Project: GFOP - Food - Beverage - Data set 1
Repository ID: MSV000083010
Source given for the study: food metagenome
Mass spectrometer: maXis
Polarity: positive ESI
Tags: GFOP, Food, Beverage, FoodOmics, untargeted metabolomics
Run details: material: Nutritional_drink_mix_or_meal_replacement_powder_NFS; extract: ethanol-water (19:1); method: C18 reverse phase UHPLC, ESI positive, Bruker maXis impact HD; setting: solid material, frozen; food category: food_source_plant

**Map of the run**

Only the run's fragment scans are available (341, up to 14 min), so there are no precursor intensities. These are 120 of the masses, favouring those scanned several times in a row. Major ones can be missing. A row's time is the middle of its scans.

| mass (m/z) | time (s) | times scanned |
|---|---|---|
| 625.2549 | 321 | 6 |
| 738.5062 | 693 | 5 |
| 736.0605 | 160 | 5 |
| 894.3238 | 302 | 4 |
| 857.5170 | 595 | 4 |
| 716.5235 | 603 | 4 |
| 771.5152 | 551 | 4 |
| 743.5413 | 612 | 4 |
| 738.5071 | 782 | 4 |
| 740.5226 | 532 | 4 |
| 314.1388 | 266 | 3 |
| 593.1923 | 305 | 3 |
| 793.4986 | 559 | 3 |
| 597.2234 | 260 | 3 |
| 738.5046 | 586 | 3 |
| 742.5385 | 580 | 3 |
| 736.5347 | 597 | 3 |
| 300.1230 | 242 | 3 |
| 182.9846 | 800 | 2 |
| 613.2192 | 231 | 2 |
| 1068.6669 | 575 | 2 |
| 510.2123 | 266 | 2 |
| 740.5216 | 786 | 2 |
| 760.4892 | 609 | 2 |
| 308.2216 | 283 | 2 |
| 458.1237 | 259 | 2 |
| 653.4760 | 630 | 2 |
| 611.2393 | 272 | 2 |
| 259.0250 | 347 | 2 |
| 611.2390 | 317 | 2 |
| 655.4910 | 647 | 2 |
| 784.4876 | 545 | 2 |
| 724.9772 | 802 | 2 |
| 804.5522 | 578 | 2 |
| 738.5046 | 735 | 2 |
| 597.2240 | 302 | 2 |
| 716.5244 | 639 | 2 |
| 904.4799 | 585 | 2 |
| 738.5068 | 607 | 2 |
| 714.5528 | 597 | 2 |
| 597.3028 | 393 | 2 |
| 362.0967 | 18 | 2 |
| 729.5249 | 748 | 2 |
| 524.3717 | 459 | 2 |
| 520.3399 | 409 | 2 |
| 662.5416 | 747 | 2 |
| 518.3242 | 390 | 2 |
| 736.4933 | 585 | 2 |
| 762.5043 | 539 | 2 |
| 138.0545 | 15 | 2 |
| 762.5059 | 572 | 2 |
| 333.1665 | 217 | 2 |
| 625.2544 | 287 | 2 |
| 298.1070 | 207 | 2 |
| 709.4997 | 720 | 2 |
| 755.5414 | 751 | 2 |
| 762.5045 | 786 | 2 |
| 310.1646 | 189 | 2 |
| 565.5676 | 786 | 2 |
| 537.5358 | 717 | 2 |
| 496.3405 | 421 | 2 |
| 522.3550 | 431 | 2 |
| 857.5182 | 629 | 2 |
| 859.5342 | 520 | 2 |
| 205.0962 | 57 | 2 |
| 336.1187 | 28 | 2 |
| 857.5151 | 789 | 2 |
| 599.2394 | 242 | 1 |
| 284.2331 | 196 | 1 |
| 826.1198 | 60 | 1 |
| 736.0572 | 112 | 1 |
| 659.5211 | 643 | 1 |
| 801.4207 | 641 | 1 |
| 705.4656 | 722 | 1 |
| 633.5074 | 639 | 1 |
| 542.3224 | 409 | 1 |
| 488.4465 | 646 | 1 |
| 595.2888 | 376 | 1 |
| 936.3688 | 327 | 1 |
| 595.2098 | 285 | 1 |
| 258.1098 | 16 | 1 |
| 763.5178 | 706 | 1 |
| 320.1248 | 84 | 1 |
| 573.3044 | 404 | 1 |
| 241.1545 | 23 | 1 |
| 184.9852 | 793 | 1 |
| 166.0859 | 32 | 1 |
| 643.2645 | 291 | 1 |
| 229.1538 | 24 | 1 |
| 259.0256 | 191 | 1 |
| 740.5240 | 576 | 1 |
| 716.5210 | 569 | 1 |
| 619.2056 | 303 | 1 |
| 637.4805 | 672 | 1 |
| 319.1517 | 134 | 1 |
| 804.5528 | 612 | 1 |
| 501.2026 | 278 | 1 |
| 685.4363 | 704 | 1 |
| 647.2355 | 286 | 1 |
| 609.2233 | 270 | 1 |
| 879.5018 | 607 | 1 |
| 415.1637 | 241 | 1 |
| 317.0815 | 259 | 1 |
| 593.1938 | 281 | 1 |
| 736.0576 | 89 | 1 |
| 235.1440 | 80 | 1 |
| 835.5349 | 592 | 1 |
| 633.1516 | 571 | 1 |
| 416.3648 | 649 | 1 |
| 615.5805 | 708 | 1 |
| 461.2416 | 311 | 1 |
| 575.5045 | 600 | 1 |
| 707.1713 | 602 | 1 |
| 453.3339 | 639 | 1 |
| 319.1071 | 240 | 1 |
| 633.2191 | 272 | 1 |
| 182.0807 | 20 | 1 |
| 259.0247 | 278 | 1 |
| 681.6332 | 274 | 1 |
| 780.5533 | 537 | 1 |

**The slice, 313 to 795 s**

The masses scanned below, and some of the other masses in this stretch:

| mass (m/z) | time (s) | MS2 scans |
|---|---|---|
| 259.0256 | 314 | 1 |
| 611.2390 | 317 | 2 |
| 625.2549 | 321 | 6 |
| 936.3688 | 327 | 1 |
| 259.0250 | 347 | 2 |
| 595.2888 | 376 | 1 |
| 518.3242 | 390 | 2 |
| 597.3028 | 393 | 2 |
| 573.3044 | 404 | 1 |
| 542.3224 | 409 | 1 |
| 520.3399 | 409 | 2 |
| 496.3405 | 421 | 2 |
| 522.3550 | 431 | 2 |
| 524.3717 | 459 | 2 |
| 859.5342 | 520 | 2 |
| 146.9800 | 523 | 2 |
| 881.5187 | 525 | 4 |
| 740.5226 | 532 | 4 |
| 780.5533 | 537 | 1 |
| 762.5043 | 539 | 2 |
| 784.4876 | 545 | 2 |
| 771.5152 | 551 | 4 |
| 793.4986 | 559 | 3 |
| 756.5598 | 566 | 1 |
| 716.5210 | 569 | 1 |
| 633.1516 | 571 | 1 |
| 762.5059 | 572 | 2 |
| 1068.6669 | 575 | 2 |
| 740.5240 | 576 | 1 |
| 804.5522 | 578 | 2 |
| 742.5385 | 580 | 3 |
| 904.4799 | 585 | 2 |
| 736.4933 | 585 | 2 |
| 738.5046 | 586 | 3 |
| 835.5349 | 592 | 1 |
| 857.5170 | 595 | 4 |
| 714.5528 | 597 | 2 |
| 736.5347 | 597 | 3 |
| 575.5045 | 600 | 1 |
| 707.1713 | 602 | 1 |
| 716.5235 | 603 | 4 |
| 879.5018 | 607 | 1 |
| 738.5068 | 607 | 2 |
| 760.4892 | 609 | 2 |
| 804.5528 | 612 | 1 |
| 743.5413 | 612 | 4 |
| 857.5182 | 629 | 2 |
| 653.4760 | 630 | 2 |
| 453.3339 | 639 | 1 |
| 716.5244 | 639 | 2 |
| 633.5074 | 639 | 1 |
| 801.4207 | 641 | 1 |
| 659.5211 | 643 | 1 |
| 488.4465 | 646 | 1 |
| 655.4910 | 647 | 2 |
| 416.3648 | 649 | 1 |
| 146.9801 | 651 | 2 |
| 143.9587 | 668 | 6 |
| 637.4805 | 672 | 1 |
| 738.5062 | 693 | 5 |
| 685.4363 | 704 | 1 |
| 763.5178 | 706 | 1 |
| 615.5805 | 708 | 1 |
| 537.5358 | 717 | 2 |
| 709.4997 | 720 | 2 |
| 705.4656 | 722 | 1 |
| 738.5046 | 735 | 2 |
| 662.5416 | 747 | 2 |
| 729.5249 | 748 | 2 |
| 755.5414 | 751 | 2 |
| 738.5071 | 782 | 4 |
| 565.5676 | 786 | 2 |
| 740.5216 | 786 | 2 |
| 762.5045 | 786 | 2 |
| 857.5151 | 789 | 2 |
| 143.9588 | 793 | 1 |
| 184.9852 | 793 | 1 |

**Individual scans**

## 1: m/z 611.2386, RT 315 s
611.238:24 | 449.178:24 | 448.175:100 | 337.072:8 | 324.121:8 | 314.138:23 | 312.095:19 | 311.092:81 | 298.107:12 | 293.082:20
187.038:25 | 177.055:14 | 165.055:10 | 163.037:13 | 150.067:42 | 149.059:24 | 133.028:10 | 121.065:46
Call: [M+H]+ of C35H34N2O8; a weak lead is COc1cc(C2Oc3ccc(C=CC(=O)NCCc4ccc(O)cc4)cc3OC2C(=O)NCCc2ccc(O)cc2)ccc1O or something close to it. Estimated probability 0.52.
Chance of each structure for C35H34N2O8 [M+H]+:
COc1cc(C2Oc3ccc(C=CC(=O)NCCc4ccc(O)cc4)cc3OC2C(=O)NCCc2ccc(O)cc2)ccc1O (40%)
COc1cc(O)cc(C2Oc3ccc(C=CC(=O)NCCc4ccc(O)cc4)cc3OC2C(=O)NCCc2ccc(O)cc2)c1 (16%)
none of these (44%)
Peak assignments:
m/z 611.238 C35H35N2O8+ (precursor)
m/z 448.175 C26H26NO6+
m/z 337.072 C19H13O6+
m/z 314.138 C18H20NO4+
m/z 311.092 C18H15O5+
m/z 298.107 C17H16NO4+
m/z 293.082 C18H13O4+
m/z 187.038 C11H7O3+
m/z 177.055 C10H9O3+
m/z 165.055 C9H9O3+
m/z 150.067 C9H10O2+•
m/z 149.059 C9H9O2+
m/z 133.028 C8H5O2+
m/z 121.065 C8H9O+

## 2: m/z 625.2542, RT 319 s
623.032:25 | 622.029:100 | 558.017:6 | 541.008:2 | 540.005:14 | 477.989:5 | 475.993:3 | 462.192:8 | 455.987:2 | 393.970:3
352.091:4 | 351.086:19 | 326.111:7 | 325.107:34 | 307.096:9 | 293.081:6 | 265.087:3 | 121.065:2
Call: Composition C36H37N2O8+; not identified further. Much of the strong signal is not assigned to this ion.

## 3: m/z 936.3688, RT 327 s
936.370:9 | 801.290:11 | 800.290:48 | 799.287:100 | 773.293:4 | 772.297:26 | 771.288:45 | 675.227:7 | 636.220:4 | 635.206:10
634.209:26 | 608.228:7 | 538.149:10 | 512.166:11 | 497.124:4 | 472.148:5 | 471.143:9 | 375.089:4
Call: C54H54N3O12+; most likely C54H53N3O12 as [M+H]+. No structure assigned. Estimated probability 0.89.
Chance of each structure for C54H53N3O12 [M+H]+:
COc1cc(C=C(Oc2cc3c(cc2OC)C=C(C(=O)NCCc2ccc(O)cc2)C(C(=O)NCCc2ccc(O)cc2)C3c2ccc(O)c(OC)c2)C(=O)NCCc2ccc(O)cc2)ccc1O (44%)
COc1cc(C2Oc3c(OC)cc(C=C(Oc4ccc(C=CC(=O)NCCc5ccc(O)cc5)cc4OC)C(=O)NCCc4ccc(O)cc4)cc3C2C(=O)NCCc2ccc(O)cc2)ccc1O (8%)
none of these (48%)
Peak assignments:
m/z 936.370 C54H54N3O12+ (precursor)
m/z 635.206 C41H31O7+
m/z 608.228 C36H34NO8+
m/z 538.149 C31H24NO8+
m/z 472.148 C26H22N3O6+
m/z 471.143 C28H23O7+

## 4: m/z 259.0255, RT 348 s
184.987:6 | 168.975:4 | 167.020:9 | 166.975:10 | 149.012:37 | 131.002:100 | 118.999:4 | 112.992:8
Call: Likely metal adduct ion. Estimated probability 0.82.

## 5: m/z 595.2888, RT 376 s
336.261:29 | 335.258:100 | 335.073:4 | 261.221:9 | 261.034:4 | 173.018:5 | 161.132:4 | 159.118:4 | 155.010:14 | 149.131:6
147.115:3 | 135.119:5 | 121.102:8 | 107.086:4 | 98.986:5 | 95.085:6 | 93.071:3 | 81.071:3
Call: Probably LPI 18:3, C27H47O12P, as [M+H]+. Estimated probability 0.77.
Peak assignments:
m/z 335.258 C21H35O3+
m/z 261.221 C18H29O+
m/z 155.010 C3H8O5P+
m/z 149.131 C11H17+
m/z 121.102 C9H13+
m/z 95.085 C7H11+

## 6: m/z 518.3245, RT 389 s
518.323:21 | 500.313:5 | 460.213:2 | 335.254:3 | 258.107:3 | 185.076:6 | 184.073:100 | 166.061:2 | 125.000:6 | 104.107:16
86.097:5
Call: lysophosphatidylcholine; LPC 18:3; C26H48NO7P; [M+H]+.
Peak assignments:
m/z 518.323 C26H49NO7P+ (precursor)
m/z 500.313 C26H47NO6P+
m/z 184.073 C5H15NO4P+
m/z 125.000 C2H6O4P+
m/z 104.107 C5H14NO+
m/z 86.097 C5H12N+

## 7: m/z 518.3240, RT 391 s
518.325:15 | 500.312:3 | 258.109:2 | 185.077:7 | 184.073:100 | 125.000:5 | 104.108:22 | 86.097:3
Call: Level 3: LPC 18:3 | C26H48NO7P | [M+H]+.
Peak assignments:
m/z 518.325 C26H49NO7P+ (precursor)
m/z 184.073 C5H15NO4P+
m/z 125.000 C2H6O4P+
m/z 104.108 C5H14NO+

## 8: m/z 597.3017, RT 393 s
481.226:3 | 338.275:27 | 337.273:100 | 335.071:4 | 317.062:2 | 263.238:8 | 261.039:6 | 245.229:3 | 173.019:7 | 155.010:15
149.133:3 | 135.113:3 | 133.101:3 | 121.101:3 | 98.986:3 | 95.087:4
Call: Tentatively the lipid LPI 18:2 (C27H49O12P, [M+H]+). Estimated probability 0.67.
Peak assignments:
m/z 337.273 C21H37O3+
m/z 263.238 C18H31O+
m/z 261.039 C13H9O6+
m/z 155.010 C3H8O5P+

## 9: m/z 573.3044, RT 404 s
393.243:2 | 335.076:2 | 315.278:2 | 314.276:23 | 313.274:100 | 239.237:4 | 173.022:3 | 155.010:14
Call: Probably LPI 16:0, C25H49O12P, as [M+H]+. Estimated probability 0.90.
Peak assignments:
m/z 313.274 C19H37O3+
m/z 155.010 C3H8O5P+

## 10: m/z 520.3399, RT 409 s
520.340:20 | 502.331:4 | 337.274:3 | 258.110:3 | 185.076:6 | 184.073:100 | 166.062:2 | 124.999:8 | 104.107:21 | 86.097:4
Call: lysophosphatidylcholine; LPC 18:2; C26H50NO7P; [M+H]+.
Peak assignments:
m/z 520.340 C26H51NO7P+ (precursor)
m/z 502.331 C26H49NO6P+
m/z 184.073 C5H15NO4P+
m/z 124.999 C2H6O4P+
m/z 104.107 C5H14NO+

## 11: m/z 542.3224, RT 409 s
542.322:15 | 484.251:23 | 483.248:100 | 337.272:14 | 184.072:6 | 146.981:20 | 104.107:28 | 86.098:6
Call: Elutes with scan 10, and together they fit one molecule, C26H50NO7P, as [M+H]+ there and [M+Na]+ here. That would make the ion C26H50NNaO7P+.
Peak assignments:
m/z 542.322 C26H50NNaO7P+ (precursor)
m/z 483.248 C23H41NaO7P+
m/z 337.272 C19H38NaO3+
m/z 104.107 C5H14NO+

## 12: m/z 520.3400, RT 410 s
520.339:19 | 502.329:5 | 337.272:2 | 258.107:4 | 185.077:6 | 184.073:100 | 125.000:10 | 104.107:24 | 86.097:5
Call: Level 3: LPC 18:2 | C26H50NO7P | [M+H]+.
Peak assignments:
m/z 520.339 C26H51NO7P+ (precursor)
m/z 502.329 C26H49NO6P+
m/z 184.073 C5H15NO4P+
m/z 125.000 C2H6O4P+
m/z 104.107 C5H14NO+
m/z 86.097 C5H12N+

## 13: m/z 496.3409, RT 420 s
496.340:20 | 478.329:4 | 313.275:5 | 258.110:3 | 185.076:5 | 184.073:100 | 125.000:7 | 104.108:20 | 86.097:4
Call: Level 3: LPC 16:0 | C24H50NO7P | [M+H]+. Branching and the place of the chain on the backbone are not determined.
Peak assignments:
m/z 496.340 C24H51NO7P+ (precursor)
m/z 478.329 C24H49NO6P+
m/z 313.275 C19H37O3+
m/z 184.073 C5H15NO4P+
m/z 125.000 C2H6O4P+
m/z 104.108 C5H14NO+

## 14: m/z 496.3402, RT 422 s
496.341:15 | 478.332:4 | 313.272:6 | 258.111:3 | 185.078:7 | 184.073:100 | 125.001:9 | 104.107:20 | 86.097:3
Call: Level 3: LPC 16:0 | C24H50NO7P | [M+H]+.
Peak assignments:
m/z 496.341 C24H51NO7P+ (precursor)
m/z 313.272 C19H37O3+
m/z 184.073 C5H15NO4P+
m/z 104.107 C5H14NO+

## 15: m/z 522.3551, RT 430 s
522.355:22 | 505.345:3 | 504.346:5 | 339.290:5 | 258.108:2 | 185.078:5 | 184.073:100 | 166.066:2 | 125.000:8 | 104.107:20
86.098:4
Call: LPC 18:1, C26H52NO7P, [M+H]+; lysophosphatidylcholine by its class-specific fragments. Double-bond position and branching are not determined.
Peak assignments:
m/z 522.355 C26H53NO7P+ (precursor)
m/z 504.346 C26H51NO6P+
m/z 339.290 C21H39O3+
m/z 184.073 C5H15NO4P+
m/z 125.000 C2H6O4P+
m/z 104.107 C5H14NO+

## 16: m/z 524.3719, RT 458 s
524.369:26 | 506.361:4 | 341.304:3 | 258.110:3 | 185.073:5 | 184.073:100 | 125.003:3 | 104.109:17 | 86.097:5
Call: Composition C26H55NO7P+; not identified further. Estimated probability 1.00. Class: Glycerophospholipids.
Peak assignments:
m/z 524.369 C26H55NO7P+ (precursor)
m/z 506.361 C26H53NO6P+
m/z 184.073 C5H15NO4P+

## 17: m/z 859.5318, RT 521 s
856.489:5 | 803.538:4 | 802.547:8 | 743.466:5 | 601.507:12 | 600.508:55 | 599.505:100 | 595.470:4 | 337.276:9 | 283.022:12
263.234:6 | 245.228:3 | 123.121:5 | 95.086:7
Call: Tentatively the lipid PI 36:4 (C45H79O13P, [M+H]+). Estimated probability 0.60.
Peak assignments:
m/z 600.508 C39H68O4+•
m/z 599.505 C39H67O4+
m/z 95.086 C7H11+

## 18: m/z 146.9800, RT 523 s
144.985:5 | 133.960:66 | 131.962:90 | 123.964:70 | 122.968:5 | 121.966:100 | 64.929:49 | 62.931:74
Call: Likely inorganic or metal-containing ion. Estimated probability 0.80.

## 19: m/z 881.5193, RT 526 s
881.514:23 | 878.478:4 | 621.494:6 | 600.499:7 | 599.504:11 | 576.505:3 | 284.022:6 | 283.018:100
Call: C45H79NaO13P+; most likely C45H79O13P as [M+Na]+. No structure assigned. Estimated probability 0.99. Class: Glycerophospholipids.
Peak assignments:
m/z 881.514 C45H79NaO13P+ (precursor)
m/z 621.494 C34H69O9+
m/z 599.504 C39H67O4+
m/z 283.018 C6H13NaO9P+

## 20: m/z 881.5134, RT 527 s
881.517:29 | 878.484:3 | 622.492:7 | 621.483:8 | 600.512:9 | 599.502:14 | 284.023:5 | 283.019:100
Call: C45H79NaO13P+; most likely C45H79O13P as [M+Na]+. No structure assigned. Estimated probability 0.99. Class: Glycerophospholipids.
Peak assignments:
m/z 881.517 C45H79NaO13P+ (precursor)
m/z 283.019 C6H13NaO9P+

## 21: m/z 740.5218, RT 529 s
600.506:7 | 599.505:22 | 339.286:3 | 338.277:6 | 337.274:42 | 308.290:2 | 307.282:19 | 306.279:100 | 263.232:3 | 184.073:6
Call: Composition C41H75NO8P+; not identified further. Estimated probability 1.00. Class: Glycerophospholipids.
Peak assignments:
m/z 599.505 C39H67O4+
m/z 337.274 C21H37O3+
m/z 306.279 C20H36NO+
m/z 184.073 C5H15NO4P+

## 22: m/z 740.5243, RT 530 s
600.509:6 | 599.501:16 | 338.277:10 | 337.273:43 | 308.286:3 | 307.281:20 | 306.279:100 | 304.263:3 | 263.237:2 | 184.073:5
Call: Composition C41H75NO8P+; not identified further. Estimated probability 1.00. Class: Glycerophospholipids.
Peak assignments:
m/z 600.509 C35H71NO4P+
m/z 599.501 C39H67O4+
m/z 337.273 C21H37O3+
m/z 306.279 C20H36NO+
m/z 184.073 C5H15NO4P+

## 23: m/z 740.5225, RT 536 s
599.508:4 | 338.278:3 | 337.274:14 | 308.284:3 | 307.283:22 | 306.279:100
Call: [M+H]+ of C41H74NO8P; a weak lead is LNAPE 18:2/N-18:2, CCCCCC=CCC=CCCCCCCCC(=O)NCCOP(=O)(O)OCC(O)COC(=O)CCCCCCCC=CCC=CCCCCC or something close to it. Estimated probability 0.66. Class: Glycerophospholipids.
Peak assignments:
m/z 337.274 C21H37O3+
m/z 306.279 C20H36NO+

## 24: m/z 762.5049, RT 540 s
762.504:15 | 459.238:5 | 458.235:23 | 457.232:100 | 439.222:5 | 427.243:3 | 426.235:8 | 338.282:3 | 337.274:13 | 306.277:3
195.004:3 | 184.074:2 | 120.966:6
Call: C41H74NNaO8P+; most likely C41H74NO8P as [M+Na]+. No structure assigned. Estimated probability 0.93. Class: Glycerophospholipids.
Peak assignments:
m/z 762.504 C41H74NNaO8P+ (precursor)
m/z 337.274 C21H37O3+

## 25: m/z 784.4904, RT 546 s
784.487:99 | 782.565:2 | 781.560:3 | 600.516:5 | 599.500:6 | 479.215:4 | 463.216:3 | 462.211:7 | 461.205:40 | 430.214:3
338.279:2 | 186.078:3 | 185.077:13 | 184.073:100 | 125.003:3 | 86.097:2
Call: Ion formula probably C45H71NO8P+. The call may need more than this one scan. Estimated probability 0.51.
Peak assignments:
m/z 784.487 C45H71NO8P+ (precursor)
m/z 600.516 C42H66NO+
m/z 599.500 C39H67O4+
m/z 184.073 C5H15NO4P+

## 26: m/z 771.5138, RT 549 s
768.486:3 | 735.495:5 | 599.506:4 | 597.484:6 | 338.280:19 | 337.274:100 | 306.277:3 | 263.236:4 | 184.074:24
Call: Ion formula probably C42H76O10P+.
Peak assignments:
m/z 735.495 C42H72O8P+
m/z 599.506 C39H67O4+
m/z 337.274 C21H37O3+

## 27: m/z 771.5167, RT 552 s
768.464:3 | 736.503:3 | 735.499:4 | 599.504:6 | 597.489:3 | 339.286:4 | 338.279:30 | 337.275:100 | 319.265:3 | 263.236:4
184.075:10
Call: Ion formula probably C42H76O10P+.
Peak assignments:
m/z 599.504 C39H67O4+
m/z 337.275 C21H37O3+

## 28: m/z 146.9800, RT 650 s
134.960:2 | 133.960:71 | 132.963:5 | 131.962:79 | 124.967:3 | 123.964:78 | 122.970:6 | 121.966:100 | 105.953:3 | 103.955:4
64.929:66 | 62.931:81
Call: Likely inorganic or metal-containing ion. Estimated probability 0.80.

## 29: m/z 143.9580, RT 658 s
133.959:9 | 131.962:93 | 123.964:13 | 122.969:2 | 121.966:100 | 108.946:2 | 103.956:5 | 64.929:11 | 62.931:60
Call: Likely inorganic or metal-containing ion. Estimated probability 0.80.

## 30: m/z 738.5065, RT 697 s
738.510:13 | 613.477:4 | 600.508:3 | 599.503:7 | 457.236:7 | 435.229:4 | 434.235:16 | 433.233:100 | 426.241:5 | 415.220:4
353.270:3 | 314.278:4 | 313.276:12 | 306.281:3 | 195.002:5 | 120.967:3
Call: C39H74NNaO8P+; most likely C39H74NO8P as [M+Na]+. No structure assigned. Estimated probability 0.82. Class: Glycerophospholipids.
Peak assignments:
m/z 738.510 C39H74NNaO8P+ (precursor)
m/z 599.503 C37H68NaO4+
m/z 457.236 C23H38O7P+
m/z 426.241 C22H37NO5P+
m/z 313.276 C22H35N+•
m/z 195.002 C3H9NaO6P+

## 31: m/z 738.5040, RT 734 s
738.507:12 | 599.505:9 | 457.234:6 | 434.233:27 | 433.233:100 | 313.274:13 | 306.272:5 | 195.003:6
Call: C39H74NNaO8P+; most likely C39H74NO8P as [M+Na]+. No structure assigned. Estimated probability 0.81. Class: Glycerophospholipids.
Peak assignments:
m/z 738.507 C39H74NNaO8P+ (precursor)
m/z 313.274 C19H37O3+
m/z 195.003 C3H9NaO6P+

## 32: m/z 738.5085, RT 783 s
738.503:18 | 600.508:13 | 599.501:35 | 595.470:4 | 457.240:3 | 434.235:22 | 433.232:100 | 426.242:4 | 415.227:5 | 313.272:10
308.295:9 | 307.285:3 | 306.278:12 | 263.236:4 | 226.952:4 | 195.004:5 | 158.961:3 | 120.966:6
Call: C39H74NNaO8P+; most likely C39H74NO8P as [M+Na]+. No structure assigned. Estimated probability 0.81. Class: Glycerophospholipids.
Peak assignments:
m/z 738.503 C39H74NNaO8P+ (precursor)
m/z 599.501 C37H68NaO4+
m/z 433.232 C19H39NaO7P+
m/z 308.295 C20H38NO+

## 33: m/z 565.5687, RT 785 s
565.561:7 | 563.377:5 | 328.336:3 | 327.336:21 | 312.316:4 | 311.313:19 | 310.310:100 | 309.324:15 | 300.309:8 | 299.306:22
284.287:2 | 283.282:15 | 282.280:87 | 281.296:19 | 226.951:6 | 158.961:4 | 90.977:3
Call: [M+H]+ of C36H72N2O2; probably N-[2-(hexadecanoylamino)ethyl]octadecanamide, CCCCCCCCCCCCCCCCCC(=O)NCCNC(=O)CCCCCCCCCCCCCCC or a near isomer. Estimated probability 0.73. Class: Fatty Acyls.
Peak assignments:
m/z 565.561 C36H73N2O2+ (precursor)
m/z 327.336 C20H43N2O+
m/z 310.310 C20H40NO+
m/z 299.306 C18H39N2O+
m/z 282.280 C18H36NO+
m/z 281.296 C18H37N2+

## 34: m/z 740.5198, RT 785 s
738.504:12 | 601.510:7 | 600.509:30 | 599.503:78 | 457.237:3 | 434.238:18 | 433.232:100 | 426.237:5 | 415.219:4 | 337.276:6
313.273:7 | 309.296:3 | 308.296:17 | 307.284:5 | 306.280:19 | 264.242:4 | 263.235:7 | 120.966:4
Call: phosphatidylethanolamine; PE 36:4; C41H74NO8P; [M+H]+. Sum composition; the individual chains are not resolved.
Peak assignments:
m/z 599.503 C39H67O4+
m/z 313.273 C19H37O3+
m/z 308.296 C20H38NO+
m/z 306.280 C20H36NO+

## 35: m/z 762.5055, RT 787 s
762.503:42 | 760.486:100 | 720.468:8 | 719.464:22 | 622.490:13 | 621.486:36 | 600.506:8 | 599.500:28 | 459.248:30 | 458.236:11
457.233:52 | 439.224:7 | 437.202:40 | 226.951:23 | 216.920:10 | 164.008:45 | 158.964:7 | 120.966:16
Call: Elutes with scan 34, and together they fit one molecule, C41H74NO8P, as [M+H]+ there and [M+Na]+ here. That would make the ion C41H74NNaO8P+.
Peak assignments:
m/z 762.503 C41H74NNaO8P+ (precursor)
m/z 719.464 C39H69NaO8P+
m/z 459.248 C21H41NaO7P+
m/z 164.008 C2H8NNaO4P+

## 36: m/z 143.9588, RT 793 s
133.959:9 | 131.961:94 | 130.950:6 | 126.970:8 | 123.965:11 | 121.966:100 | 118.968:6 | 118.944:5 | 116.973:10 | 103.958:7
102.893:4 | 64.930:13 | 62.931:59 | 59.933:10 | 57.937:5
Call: Likely inorganic or metal-containing ion. Estimated probability 0.80.

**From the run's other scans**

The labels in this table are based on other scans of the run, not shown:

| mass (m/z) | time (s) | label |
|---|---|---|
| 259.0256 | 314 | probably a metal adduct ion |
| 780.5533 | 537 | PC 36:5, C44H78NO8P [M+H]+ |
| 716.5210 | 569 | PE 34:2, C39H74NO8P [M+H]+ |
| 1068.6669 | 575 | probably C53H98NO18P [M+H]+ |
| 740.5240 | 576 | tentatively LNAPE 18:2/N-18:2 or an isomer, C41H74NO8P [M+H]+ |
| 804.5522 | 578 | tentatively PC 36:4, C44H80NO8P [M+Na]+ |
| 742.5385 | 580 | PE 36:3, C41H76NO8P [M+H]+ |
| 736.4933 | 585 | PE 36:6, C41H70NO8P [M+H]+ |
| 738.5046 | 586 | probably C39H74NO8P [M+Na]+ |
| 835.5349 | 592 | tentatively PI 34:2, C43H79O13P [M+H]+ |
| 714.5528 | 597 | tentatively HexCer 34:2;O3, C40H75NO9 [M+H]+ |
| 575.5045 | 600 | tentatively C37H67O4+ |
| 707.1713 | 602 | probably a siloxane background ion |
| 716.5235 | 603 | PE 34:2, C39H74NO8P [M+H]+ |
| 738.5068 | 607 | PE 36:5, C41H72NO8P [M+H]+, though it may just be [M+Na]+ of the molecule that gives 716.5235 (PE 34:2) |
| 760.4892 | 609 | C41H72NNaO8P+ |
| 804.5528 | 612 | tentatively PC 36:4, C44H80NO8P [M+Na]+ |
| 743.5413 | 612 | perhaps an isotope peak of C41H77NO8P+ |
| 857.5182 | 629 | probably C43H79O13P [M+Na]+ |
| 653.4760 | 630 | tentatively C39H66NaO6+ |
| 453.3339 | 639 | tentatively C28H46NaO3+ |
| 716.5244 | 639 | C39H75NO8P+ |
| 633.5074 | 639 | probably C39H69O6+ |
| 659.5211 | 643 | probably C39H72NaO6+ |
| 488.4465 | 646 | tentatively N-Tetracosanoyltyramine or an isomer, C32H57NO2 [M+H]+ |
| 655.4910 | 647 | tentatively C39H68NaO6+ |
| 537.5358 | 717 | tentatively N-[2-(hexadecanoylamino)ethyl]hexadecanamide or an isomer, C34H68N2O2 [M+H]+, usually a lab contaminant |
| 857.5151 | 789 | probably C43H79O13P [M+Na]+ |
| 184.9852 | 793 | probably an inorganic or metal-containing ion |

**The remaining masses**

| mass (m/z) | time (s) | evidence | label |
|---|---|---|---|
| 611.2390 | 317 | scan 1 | tentatively COc1cc(C2Oc3ccc(C=CC(=O)NCCc4ccc(O)cc4)cc3OC2C(=O)NCCc2ccc(O)cc2)ccc1O or an isomer, C35H34N2O8 [M+H]+ |
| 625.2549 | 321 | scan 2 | probably C36H37N2O8+ (the spectrum may be mixed) |
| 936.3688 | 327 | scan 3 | probably C54H53N3O12 [M+H]+ |
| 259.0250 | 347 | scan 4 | probably a metal adduct ion |
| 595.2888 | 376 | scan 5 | likely LPI 18:3, C27H47O12P [M+H]+ |
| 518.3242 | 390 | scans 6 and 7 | LPC 18:3, C26H48NO7P [M+H]+ |
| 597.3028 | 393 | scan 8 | tentatively LPI 18:2, C27H49O12P [M+H]+ |
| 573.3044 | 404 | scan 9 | likely LPI 16:0, C25H49O12P [M+H]+ |
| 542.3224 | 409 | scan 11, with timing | probably [M+Na]+ of the molecule that gives 520.3399 (LPC 18:2) |
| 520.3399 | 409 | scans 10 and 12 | LPC 18:2, C26H50NO7P [M+H]+ |
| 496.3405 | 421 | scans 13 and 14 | LPC 16:0, C24H50NO7P [M+H]+ |
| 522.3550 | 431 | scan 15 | LPC 18:1, C26H52NO7P [M+H]+ |
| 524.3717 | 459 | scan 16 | C26H55NO7P+ |
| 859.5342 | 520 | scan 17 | tentatively PI 36:4, C45H79O13P [M+H]+ |
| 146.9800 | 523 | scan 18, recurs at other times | probably an inorganic or metal-containing ion (perhaps background, or a peak's tail) |
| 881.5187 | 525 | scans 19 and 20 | probably C45H79O13P [M+Na]+ |
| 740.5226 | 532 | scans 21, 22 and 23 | tentatively LNAPE 18:2/N-18:2 or an isomer, C41H74NO8P [M+H]+ |
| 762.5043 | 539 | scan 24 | probably C41H74NO8P [M+Na]+ |
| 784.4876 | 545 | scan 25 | tentatively C45H71NO8P+ |
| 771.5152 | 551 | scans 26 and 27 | tentatively C42H76O10P+ |
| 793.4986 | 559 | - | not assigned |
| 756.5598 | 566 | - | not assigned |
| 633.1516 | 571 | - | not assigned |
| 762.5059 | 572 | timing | probably [M+Na]+ of the molecule that gives 740.5240 (tentatively LNAPE 18:2/N-18:2 or an isomer) |
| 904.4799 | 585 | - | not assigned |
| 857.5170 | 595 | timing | probably [M+Na]+ of the molecule that gives 835.5349 (tentatively PI 34:2) |
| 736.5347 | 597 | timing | probably [M+Na]+ of the molecule that gives 714.5528 (tentatively HexCer 34:2;O3) |
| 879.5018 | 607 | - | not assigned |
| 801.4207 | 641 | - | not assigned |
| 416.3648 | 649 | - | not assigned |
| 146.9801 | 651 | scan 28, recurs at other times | probably an inorganic or metal-containing ion (perhaps background, or a peak's tail) |
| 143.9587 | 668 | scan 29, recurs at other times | probably an inorganic or metal-containing ion (perhaps background, or a peak's tail) |
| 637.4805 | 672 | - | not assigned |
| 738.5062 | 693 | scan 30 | probably C39H74NO8P [M+Na]+ |
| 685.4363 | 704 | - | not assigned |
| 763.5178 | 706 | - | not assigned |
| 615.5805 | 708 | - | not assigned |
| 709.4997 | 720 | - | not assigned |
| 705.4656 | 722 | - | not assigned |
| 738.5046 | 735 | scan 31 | probably C39H74NO8P [M+Na]+ |
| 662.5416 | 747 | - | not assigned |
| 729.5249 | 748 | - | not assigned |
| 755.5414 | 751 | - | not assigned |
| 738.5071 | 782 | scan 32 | probably C39H74NO8P [M+Na]+ |
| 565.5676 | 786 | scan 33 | likely N-[2-(hexadecanoylamino)ethyl]octadecanamide or an isomer, C36H72N2O2 [M+H]+, usually a lab contaminant |
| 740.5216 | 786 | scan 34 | PE 36:4, C41H74NO8P [M+H]+ |
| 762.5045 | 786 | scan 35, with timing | probably [M+Na]+ of the molecule that gives 740.5216 (PE 36:4) |
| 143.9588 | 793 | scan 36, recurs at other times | probably an inorganic or metal-containing ion (perhaps background, or a peak's tail) |

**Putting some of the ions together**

- At 409 s, 2 masses probably come from one molecule, LPC 18:2 (C26H50NO7P): 520.3399 [M+H]+ and 542.3224 [M+Na]+.
- At 576 s, 2 masses probably come from one molecule, tentatively LNAPE 18:2/N-18:2 or an isomer (C41H74NO8P): 740.5240 [M+H]+ and 762.5059 [M+Na]+.
- At 592 s, 2 masses probably come from one molecule, tentatively PI 34:2 (C43H79O13P): 835.5349 [M+H]+ and 857.5170 [M+Na]+.
- At 597 s, 2 masses probably come from one molecule, tentatively HexCer 34:2;O3 (C40H75NO9): 714.5528 [M+H]+ and 736.5347 [M+Na]+.
- At 786 s, 2 masses probably come from one molecule, PE 36:4 (C41H74NO8P): 740.5216 [M+H]+ and 762.5045 [M+Na]+.